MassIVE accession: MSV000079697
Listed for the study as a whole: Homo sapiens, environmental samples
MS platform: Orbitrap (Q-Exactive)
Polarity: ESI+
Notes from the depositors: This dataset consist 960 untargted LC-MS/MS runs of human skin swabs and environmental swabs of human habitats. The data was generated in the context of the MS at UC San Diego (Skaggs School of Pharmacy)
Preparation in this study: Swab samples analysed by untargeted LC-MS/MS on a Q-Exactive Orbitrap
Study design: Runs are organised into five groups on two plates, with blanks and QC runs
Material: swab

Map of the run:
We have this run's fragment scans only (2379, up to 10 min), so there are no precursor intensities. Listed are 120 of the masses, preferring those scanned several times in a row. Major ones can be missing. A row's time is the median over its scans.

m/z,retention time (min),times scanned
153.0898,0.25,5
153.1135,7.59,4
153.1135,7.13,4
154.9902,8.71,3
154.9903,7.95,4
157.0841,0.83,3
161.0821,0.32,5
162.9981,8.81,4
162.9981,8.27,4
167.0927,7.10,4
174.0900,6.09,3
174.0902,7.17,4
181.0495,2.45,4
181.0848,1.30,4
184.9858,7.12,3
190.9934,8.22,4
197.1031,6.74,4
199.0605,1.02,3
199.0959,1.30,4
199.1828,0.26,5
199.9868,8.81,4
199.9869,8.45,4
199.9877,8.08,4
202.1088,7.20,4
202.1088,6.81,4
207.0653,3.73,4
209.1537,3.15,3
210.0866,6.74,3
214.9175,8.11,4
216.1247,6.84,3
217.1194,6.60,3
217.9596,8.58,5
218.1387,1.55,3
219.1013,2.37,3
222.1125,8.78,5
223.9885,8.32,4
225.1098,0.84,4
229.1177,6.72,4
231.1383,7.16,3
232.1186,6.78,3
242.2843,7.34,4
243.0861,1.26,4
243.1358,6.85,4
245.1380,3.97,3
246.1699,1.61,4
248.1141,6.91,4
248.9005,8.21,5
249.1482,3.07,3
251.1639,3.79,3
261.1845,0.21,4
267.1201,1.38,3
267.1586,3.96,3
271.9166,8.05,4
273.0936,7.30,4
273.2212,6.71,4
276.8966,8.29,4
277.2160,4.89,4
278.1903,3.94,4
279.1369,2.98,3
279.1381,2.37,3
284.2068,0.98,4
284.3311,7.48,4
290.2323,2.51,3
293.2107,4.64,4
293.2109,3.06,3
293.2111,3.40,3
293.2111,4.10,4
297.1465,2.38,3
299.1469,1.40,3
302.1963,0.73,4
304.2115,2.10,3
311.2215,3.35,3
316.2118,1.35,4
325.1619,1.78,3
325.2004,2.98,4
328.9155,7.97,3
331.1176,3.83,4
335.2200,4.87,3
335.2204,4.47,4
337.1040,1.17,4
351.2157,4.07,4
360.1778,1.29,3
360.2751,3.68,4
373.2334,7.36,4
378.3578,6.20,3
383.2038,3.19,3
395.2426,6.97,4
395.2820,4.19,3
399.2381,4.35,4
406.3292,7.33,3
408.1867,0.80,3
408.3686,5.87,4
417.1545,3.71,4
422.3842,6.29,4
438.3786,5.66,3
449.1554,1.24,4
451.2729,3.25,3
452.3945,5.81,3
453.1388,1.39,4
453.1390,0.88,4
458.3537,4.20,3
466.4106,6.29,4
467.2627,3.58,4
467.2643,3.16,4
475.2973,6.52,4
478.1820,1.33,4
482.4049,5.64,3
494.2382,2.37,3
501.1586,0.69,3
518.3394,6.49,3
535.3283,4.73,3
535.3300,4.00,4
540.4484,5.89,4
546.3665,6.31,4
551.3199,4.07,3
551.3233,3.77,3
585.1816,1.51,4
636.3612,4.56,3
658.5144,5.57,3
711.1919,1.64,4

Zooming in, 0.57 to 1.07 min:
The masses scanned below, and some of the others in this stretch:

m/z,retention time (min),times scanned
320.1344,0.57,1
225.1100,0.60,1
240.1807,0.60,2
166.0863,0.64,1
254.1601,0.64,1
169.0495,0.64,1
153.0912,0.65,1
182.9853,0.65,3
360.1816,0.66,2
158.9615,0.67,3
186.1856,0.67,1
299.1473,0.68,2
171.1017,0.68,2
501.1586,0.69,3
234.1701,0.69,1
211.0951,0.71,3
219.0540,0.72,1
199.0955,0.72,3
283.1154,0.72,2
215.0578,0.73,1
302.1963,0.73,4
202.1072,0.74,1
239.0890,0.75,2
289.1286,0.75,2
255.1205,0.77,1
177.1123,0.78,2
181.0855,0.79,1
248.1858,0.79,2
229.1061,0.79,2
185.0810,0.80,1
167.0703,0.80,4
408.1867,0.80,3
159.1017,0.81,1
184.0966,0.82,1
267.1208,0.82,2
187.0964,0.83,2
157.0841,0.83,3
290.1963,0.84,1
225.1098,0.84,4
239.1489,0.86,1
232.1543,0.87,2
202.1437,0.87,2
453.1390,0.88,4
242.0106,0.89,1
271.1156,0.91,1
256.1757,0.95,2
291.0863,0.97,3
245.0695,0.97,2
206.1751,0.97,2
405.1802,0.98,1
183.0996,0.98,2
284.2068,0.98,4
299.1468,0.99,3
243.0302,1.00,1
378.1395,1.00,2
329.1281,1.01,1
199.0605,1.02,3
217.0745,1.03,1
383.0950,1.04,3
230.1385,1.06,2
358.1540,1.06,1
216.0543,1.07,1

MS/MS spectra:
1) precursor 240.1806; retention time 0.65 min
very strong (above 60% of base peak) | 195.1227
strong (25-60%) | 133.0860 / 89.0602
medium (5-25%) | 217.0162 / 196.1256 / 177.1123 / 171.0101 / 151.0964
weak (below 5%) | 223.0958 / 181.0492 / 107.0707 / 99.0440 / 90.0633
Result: Likely 3,6,9,12-Tetraoxatetradecan-1-ol, CCOCCOCCOCCOCCO (C10H22O5, [M+NH4]+). Class: Organooxygen compounds.
Fragment ions: m/z 195.1227 C8H19O5+; m/z 177.1123 C8H17O4+; m/z 151.0964 C6H15O4+ from *OCCOCCOCCO; m/z 89.0602 C4H9O2+
Structure candidates for C10H22O5 [M+NH4]+, most likely first: 3,6,9,12-Tetraoxatetradecan-1-ol, CCOCCOCCOCCOCCO (0.72); other (0.28)

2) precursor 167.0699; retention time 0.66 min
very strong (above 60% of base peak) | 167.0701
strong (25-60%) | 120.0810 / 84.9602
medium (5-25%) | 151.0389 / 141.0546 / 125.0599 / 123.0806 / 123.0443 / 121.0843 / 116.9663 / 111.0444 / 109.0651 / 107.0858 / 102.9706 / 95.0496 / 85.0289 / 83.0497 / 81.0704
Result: Neutral losses: C2H2O to 125.0599, C3H2O3 to 81.0704. Small ions: 151.0389 C8H7O3+, 141.0546 C7H9O3+, 125.0599 C7H9O2+, 123.0443 C7H7O2+, 111.0444 C6H7O2+, 109.0651 C7H9O+, 107.0858 C8H11+, 95.0496 C6H7O+, 85.0289 C4H5O2+, 83.0497 C5H7O+, 81.0704 C6H9+. No confident formula. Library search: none.

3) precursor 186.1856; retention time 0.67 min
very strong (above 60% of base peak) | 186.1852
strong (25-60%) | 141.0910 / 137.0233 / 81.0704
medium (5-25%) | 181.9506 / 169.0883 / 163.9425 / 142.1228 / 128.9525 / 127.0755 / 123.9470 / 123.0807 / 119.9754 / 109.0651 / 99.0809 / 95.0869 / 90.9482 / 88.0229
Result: Reads as inorganic or metal-containing ion. A better scan would help confirm this.

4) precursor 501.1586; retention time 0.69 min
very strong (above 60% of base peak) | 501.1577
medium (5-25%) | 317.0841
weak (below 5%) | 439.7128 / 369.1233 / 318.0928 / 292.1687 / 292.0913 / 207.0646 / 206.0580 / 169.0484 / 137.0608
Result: [M+Na]+ of C20H30O13; a weak lead is COc1cc(OC)c(OC2OC(COC3OCC(O)(CO)C3O)C(O)C(O)C2O)c(OC)c1 or something close to it. Class: Organooxygen compounds.
Fragment ions: m/z 501.1577 C20H30NaO13+ (precursor); m/z 317.0841 C11H18NaO9+; m/z 206.0580 C11H10O4+•; m/z 169.0484 C6H10NaO4+; m/z 137.0608 C8H9O2+

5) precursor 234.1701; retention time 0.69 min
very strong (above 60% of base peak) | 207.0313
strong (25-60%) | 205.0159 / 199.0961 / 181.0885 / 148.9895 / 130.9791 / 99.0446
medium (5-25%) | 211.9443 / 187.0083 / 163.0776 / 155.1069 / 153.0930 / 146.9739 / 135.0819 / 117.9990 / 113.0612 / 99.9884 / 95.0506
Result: Ion C11H24NO4+, likely [M+NH4]+ of C11H20O4; structure open. Some main peaks are unassigned, so the spectrum may be mixed.

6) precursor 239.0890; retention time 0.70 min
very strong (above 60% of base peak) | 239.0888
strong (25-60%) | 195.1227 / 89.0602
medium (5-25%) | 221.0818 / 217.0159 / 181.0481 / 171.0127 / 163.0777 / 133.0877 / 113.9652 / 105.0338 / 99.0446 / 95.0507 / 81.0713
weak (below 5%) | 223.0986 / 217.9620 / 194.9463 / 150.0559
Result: The ion is C10H16NaO5+. A better scan would help confirm this.

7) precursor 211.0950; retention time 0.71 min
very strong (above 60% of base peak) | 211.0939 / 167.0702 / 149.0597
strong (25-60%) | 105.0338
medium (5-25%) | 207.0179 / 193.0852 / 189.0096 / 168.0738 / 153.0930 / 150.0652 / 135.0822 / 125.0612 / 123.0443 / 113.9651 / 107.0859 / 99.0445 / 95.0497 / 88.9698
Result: Tentative composition C9H16NaO4+. A better scan would help confirm this.

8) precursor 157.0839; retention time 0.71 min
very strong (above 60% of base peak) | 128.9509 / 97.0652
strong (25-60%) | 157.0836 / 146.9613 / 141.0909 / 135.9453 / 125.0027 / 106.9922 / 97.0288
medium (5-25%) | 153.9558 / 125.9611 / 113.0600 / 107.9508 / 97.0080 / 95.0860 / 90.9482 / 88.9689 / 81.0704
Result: Tentative composition C6H14NaO3+. This spectrum alone may not be enough to confirm it. Some main peaks are unassigned, so the spectrum may be mixed.

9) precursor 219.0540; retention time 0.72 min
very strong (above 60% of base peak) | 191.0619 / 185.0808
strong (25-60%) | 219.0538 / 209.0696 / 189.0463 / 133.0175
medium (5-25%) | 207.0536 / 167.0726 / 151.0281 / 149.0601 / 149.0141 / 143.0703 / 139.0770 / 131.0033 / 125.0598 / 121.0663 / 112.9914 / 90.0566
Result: Reads as iron adduct ion (FeC5H15N4O2+). A better scan would help confirm this.

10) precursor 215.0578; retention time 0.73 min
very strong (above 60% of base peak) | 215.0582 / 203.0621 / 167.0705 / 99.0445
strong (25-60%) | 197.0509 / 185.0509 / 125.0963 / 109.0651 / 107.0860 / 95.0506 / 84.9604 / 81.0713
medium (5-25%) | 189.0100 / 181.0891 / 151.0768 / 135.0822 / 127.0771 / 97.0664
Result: Small ions: 109.0651 C7H9O+, 107.0860 C8H11+, 99.0445 C5H7O2+. No confident formula. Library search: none.

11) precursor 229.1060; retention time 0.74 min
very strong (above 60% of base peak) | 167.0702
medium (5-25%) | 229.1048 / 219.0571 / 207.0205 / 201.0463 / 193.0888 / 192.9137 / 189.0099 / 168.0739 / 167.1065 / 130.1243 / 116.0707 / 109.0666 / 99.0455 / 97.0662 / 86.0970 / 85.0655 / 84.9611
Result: Small ions: 86.0970 C5H12N+, 85.0655 C5H9O+. No confident formula. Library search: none.

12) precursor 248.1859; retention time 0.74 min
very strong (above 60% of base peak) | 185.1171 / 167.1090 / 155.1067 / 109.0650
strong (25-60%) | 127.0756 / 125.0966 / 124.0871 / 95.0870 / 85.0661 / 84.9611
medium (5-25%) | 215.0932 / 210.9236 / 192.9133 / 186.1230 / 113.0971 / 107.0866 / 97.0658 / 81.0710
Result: Ion C12H26NO4+, likely [M+NH4]+ of C12H22O4; structure open.
Fragment ions: m/z 185.1171 C10H17O3+; m/z 155.1067 C9H15O2+; m/z 127.0756 C7H11O2+; m/z 113.0971 C7H13O+; m/z 109.0650 C7H9O+; m/z 107.0866 C8H11+; m/z 97.0658 C6H9O+; m/z 81.0710 C6H9+

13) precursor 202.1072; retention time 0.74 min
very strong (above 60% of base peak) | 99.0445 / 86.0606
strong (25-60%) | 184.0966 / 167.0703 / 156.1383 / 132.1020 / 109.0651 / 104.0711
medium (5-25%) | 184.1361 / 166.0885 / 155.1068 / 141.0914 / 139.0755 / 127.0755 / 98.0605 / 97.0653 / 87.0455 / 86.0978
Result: Tentatively 4-(4-oxopentanoylamino)butanoic acid, CC(=O)CCC(=O)NCCCC(=O)O (C9H15NO4, [M+H]+).
Fragment ions: m/z 184.0966 C9H14NO3+; m/z 167.0703 C9H11O3+; m/z 141.0914 C8H13O2+; m/z 139.0755 C8H11O2+; m/z 132.1020 C6H14NO2+; m/z 127.0755 C7H11O2+; m/z 109.0651 C7H9O+; m/z 104.0711 C4H10NO2+; m/z 99.0445 C5H7O2+; m/z 98.0605 C5H8NO+; m/z 97.0653 C6H9O+; m/z 86.0606 C4H8NO+
Structure candidates for C9H15NO4 [M+H]+, most likely first: 4-(4-oxopentanoylamino)butanoic acid, CC(=O)CCC(=O)NCCCC(=O)O (0.52); other (0.48)

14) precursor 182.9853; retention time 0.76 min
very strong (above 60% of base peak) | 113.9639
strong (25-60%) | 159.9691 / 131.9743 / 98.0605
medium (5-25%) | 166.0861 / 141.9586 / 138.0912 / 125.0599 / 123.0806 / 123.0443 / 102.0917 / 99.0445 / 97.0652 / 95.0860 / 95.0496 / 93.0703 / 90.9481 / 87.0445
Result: Reads as iron adduct ion (FeC5H7N2O2+). A better scan would help confirm this.

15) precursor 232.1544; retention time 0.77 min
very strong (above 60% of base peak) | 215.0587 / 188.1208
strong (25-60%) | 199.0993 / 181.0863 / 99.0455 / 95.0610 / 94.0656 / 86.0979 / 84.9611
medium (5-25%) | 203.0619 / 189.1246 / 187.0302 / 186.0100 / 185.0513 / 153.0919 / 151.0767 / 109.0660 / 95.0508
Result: Tentative composition C11H22NO4+. Some main peaks are unassigned, so the spectrum may be mixed.

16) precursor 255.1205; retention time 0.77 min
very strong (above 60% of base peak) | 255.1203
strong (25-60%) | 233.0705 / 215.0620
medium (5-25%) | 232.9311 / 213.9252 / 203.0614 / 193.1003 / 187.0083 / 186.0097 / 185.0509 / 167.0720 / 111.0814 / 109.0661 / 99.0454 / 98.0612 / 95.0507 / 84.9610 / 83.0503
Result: Tentative composition C11H20NaO5+. This spectrum alone may not be enough to confirm it. Some main peaks are unassigned, so the spectrum may be mixed.

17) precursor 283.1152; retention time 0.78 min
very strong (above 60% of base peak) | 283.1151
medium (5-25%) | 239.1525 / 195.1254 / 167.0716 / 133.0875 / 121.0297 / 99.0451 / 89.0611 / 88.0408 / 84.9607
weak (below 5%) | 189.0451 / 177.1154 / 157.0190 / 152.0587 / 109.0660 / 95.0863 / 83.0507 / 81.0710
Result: Tentative composition C12H20NaO6+. This spectrum alone may not be enough to confirm it.

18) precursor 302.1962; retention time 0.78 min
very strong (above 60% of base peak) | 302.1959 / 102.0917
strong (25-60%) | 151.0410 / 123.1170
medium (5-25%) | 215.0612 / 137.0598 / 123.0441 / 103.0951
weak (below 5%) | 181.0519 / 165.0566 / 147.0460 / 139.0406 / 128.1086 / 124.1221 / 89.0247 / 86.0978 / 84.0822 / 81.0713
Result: Tentatively CC1(C)CC(OC(=O)CCC(=O)O)CC(C)(C)N1CCO (C15H27NO5, [M+H]+). A better scan would help confirm this.
Fragment ions: m/z 302.1959 C15H28NO5+ (precursor); m/z 137.0598 C8H9O2+; m/z 123.1170 C9H15+; m/z 123.0441 C7H7O2+; m/z 102.0917 C5H12NO+
Structure candidates for C15H27NO5 [M+H]+, most likely first: CC1(C)CC(OC(=O)CCC(=O)O)CC(C)(C)N1CCO (0.60); CC1(C)CC(O)CC(C)(C)N1CCOC(=O)CCC(=O)O (0.04); CCON1C(C)(C)CC(OC(=O)CCC(=O)O)CC1(C)C (0.03); CC(O)N1C(C)(C)CC(OC(=O)CCC(=O)O)CC1(C)C (0.03); other (0.30)

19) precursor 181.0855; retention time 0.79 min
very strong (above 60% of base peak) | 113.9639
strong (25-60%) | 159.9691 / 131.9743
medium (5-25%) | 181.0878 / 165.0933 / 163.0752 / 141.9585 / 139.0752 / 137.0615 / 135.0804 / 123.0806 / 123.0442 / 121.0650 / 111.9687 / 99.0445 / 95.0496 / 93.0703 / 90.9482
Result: Tentative composition C10H13O3+. Some main peaks are unassigned, so the spectrum may be mixed.

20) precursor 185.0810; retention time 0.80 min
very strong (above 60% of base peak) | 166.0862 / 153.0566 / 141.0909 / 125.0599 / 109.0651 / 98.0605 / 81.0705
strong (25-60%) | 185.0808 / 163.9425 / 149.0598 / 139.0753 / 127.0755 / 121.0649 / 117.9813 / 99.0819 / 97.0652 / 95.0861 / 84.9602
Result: Ion C9H13O4+, likely [M+H]+ of C9H12O4; structure open.
Fragment ions: m/z 185.0808 C9H13O4+ (precursor); m/z 149.0598 C9H9O2+; m/z 141.0909 C8H13O2+; m/z 139.0753 C8H11O2+; m/z 127.0755 C7H11O2+; m/z 125.0599 C7H9O2+; m/z 121.0649 C8H9O+; m/z 109.0651 C7H9O+; m/z 97.0652 C6H9O+; m/z 95.0861 C7H11+; m/z 81.0705 C6H9+
Structure candidates for C9H12O4 [M+H]+, most likely first: Vanylglycol, COc1cc(C(O)CO)ccc1O (0.15); other (0.85)

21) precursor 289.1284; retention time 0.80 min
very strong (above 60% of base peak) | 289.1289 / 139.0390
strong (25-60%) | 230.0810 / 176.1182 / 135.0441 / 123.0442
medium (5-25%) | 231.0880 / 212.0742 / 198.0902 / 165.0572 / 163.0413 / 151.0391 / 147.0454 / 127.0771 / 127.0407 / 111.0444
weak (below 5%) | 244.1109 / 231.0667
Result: Ion C14H17N4O3+, likely [M+H]+ of C14H16N4O3; structure open.
Fragment ions: m/z 289.1289 C14H17N4O3+ (precursor); m/z 231.0880 C11H11N4O2+; m/z 230.0810 C13H12NO3+; m/z 198.0902 C11H10N4+•; m/z 176.1182 C10H14N3+; m/z 165.0572 C12H7N+•; m/z 151.0391 C8H7O3+; m/z 147.0454 C9H7O2+; m/z 139.0390 C7H7O3+; m/z 135.0441 C8H7O2+; m/z 123.0442 C7H7O2+; m/z 111.0444 C6H7O2+

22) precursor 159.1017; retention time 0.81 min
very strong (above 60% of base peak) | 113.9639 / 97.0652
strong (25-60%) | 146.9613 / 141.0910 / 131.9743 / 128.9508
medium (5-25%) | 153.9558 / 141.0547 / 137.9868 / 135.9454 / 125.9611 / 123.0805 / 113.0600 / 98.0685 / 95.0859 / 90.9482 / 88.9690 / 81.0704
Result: Ion C8H15O3+, likely [M+H]+ of C8H14O3; structure open. Some main peaks are unassigned, so the spectrum may be mixed.

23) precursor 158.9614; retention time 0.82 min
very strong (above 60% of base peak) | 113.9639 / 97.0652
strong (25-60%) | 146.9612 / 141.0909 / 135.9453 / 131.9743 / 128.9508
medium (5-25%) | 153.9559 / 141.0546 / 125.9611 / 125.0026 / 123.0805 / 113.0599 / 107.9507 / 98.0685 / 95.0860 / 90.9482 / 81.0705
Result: Reads as salt cluster ion.

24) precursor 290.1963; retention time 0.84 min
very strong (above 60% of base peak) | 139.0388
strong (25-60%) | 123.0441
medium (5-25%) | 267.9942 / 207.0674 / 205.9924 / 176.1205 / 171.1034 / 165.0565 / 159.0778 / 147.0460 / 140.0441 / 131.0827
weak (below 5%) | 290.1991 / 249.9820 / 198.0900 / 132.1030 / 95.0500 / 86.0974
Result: No confident formula. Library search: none.

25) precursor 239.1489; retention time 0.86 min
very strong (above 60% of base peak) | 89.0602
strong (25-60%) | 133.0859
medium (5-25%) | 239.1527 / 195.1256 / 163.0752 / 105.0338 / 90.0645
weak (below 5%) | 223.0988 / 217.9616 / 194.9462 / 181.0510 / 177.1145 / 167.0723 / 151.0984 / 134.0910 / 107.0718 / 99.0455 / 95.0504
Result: [M+H]+ of C10H22O6; a weak lead is pentaethylene glycol, OCCOCCOCCOCCOCCO or something close to it. A better scan would help confirm this.
Fragment ions: m/z 133.0859 C6H13O3+; m/z 105.0338 C7H5O+; m/z 89.0602 C4H9O2+
Structure candidates for C10H22O6 [M+H]+, most likely first: pentaethylene glycol, OCCOCCOCCOCCOCCO (0.39); other (0.61)

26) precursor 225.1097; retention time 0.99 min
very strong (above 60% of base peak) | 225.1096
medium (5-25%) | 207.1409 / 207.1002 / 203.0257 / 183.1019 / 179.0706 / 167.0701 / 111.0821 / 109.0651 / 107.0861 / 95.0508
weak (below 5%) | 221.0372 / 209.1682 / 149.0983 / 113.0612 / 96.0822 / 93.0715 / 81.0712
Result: Ion C10H18NaO4+, likely [M+Na]+ of C10H18O4; structure open.

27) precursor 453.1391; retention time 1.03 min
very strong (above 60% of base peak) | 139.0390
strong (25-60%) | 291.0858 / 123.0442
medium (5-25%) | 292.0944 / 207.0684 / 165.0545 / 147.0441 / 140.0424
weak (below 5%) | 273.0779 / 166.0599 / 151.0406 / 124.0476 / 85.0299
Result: [M+H]+ of C21H24O11; a weak lead is Catechin 7-O-glucopyranoside, OCC1OC(Oc2cc(O)c3c(c2)OC(c2ccc(O)c(O)c2)C(O)C3)C(O)C(O)C1O or something close to it. Class: Flavonoids.
Fragment ions: m/z 165.0545 C9H9O3+; m/z 147.0441 C9H7O2+; m/z 139.0390 C7H7O3+; m/z 123.0442 C7H7O2+

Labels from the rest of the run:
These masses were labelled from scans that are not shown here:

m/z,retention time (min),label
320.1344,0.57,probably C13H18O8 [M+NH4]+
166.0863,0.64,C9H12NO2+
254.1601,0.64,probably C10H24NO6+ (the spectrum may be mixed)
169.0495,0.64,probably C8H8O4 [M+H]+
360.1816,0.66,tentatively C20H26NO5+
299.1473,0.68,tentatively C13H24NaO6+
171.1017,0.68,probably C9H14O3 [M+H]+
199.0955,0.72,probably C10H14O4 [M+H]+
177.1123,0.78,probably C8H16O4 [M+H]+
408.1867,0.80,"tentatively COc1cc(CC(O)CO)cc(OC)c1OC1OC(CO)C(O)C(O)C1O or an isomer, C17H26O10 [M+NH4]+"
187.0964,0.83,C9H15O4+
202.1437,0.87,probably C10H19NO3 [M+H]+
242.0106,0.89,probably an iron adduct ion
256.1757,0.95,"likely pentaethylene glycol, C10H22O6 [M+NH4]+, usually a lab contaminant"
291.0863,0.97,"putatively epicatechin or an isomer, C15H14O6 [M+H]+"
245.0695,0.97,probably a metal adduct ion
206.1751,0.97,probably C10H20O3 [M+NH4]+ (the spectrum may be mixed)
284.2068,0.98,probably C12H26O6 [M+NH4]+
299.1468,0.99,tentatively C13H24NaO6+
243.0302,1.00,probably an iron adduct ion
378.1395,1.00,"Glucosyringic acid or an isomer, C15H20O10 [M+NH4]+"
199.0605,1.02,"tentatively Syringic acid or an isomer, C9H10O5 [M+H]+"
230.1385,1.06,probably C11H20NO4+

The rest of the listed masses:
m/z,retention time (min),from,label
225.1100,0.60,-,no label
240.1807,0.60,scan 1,"likely 3,6,9,12-Tetraoxatetradecan-1-ol, C10H22O5 [M+NH4]+, usually a lab contaminant"
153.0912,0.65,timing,probably [M+H-H2O]+ of the molecule that gives 171.1017 (C9H14O3)
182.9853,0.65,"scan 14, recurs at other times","probably an iron adduct ion (perhaps background, or a peak's tail)"
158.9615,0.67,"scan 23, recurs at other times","probably a salt cluster ion (perhaps background, or a peak's tail)"
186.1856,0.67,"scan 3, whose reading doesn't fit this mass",no label
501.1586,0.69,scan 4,"tentatively COc1cc(OC)c(OC2OC(COC3OCC(O)(CO)C3O)C(O)C(O)C2O)c(OC)c1 or an isomer, C20H30O13 [M+Na]+"
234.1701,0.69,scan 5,probably C11H20O4 [M+NH4]+ (the spectrum may be mixed)
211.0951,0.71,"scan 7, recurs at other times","tentatively C9H16NaO4+ (perhaps background, or a peak's tail)"
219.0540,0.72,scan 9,probably an iron adduct ion
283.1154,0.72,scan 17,tentatively C12H20NaO6+
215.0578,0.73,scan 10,no label
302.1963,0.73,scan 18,"tentatively CC1(C)CC(OC(=O)CCC(=O)O)CC(C)(C)N1CCO, C15H27NO5 [M+H]+, usually a lab contaminant"
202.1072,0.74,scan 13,"tentatively 4-(4-oxopentanoylamino)butanoic acid, C9H15NO4 [M+H]+"
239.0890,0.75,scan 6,probably C10H16NaO5+
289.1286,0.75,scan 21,probably C14H16N4O3 [M+H]+
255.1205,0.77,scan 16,tentatively C11H20NaO5+ (the spectrum may be mixed)
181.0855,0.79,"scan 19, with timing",probably [M+H-H2O]+ of the molecule that gives 199.0955 (C10H14O4)
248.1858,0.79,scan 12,probably C12H22O4 [M+NH4]+
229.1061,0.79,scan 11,no label
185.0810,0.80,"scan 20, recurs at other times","probably C9H12O4 [M+H]+ (perhaps background, or a peak's tail)"
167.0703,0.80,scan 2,no label
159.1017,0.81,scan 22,probably C8H14O3 [M+H]+ (the spectrum may be mixed)
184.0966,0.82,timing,probably [M+H-H2O]+ of the molecule that gives 202.1072 (tentatively 4-(4-oxopentanoylamino)butanoic acid)
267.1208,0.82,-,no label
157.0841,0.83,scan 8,tentatively C6H14NaO3+ (the spectrum may be mixed)
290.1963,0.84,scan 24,no label
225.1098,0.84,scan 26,probably C10H18O4 [M+Na]+
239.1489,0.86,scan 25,"tentatively pentaethylene glycol or an isomer, C10H22O6 [M+H]+, usually a lab contaminant"
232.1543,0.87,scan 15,tentatively C11H22NO4+ (the spectrum may be mixed)
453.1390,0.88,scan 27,"tentatively Catechin 7-O-glucopyranoside or an isomer, C21H24O11 [M+H]+"
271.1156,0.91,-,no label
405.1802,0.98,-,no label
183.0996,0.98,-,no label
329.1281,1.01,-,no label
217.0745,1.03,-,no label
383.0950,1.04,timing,probably [M+Na]+ of the molecule that gives 378.1395 (Glucosyringic acid or an isomer)
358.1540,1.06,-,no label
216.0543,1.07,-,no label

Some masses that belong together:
- At 0.68 min, 2 masses probably come from one molecule, C9H14O3: 171.1017 [M+H]+ and 153.0912 [M+H-H2O]+.
- At 0.72 min, 2 masses probably come from one molecule, C10H14O4: 199.0955 [M+H]+ and 181.0855 [M+H-H2O]+.
- At 0.74 min, 2 masses probably come from one molecule, tentatively 4-(4-oxopentanoylamino)butanoic acid (C9H15NO4): 202.1072 [M+H]+ and 184.0966 [M+H-H2O]+.
- At 1.00 min, 2 masses probably come from one molecule, Glucosyringic acid or an isomer (C15H20O10): 378.1395 [M+NH4]+ and 383.0950 [M+Na]+.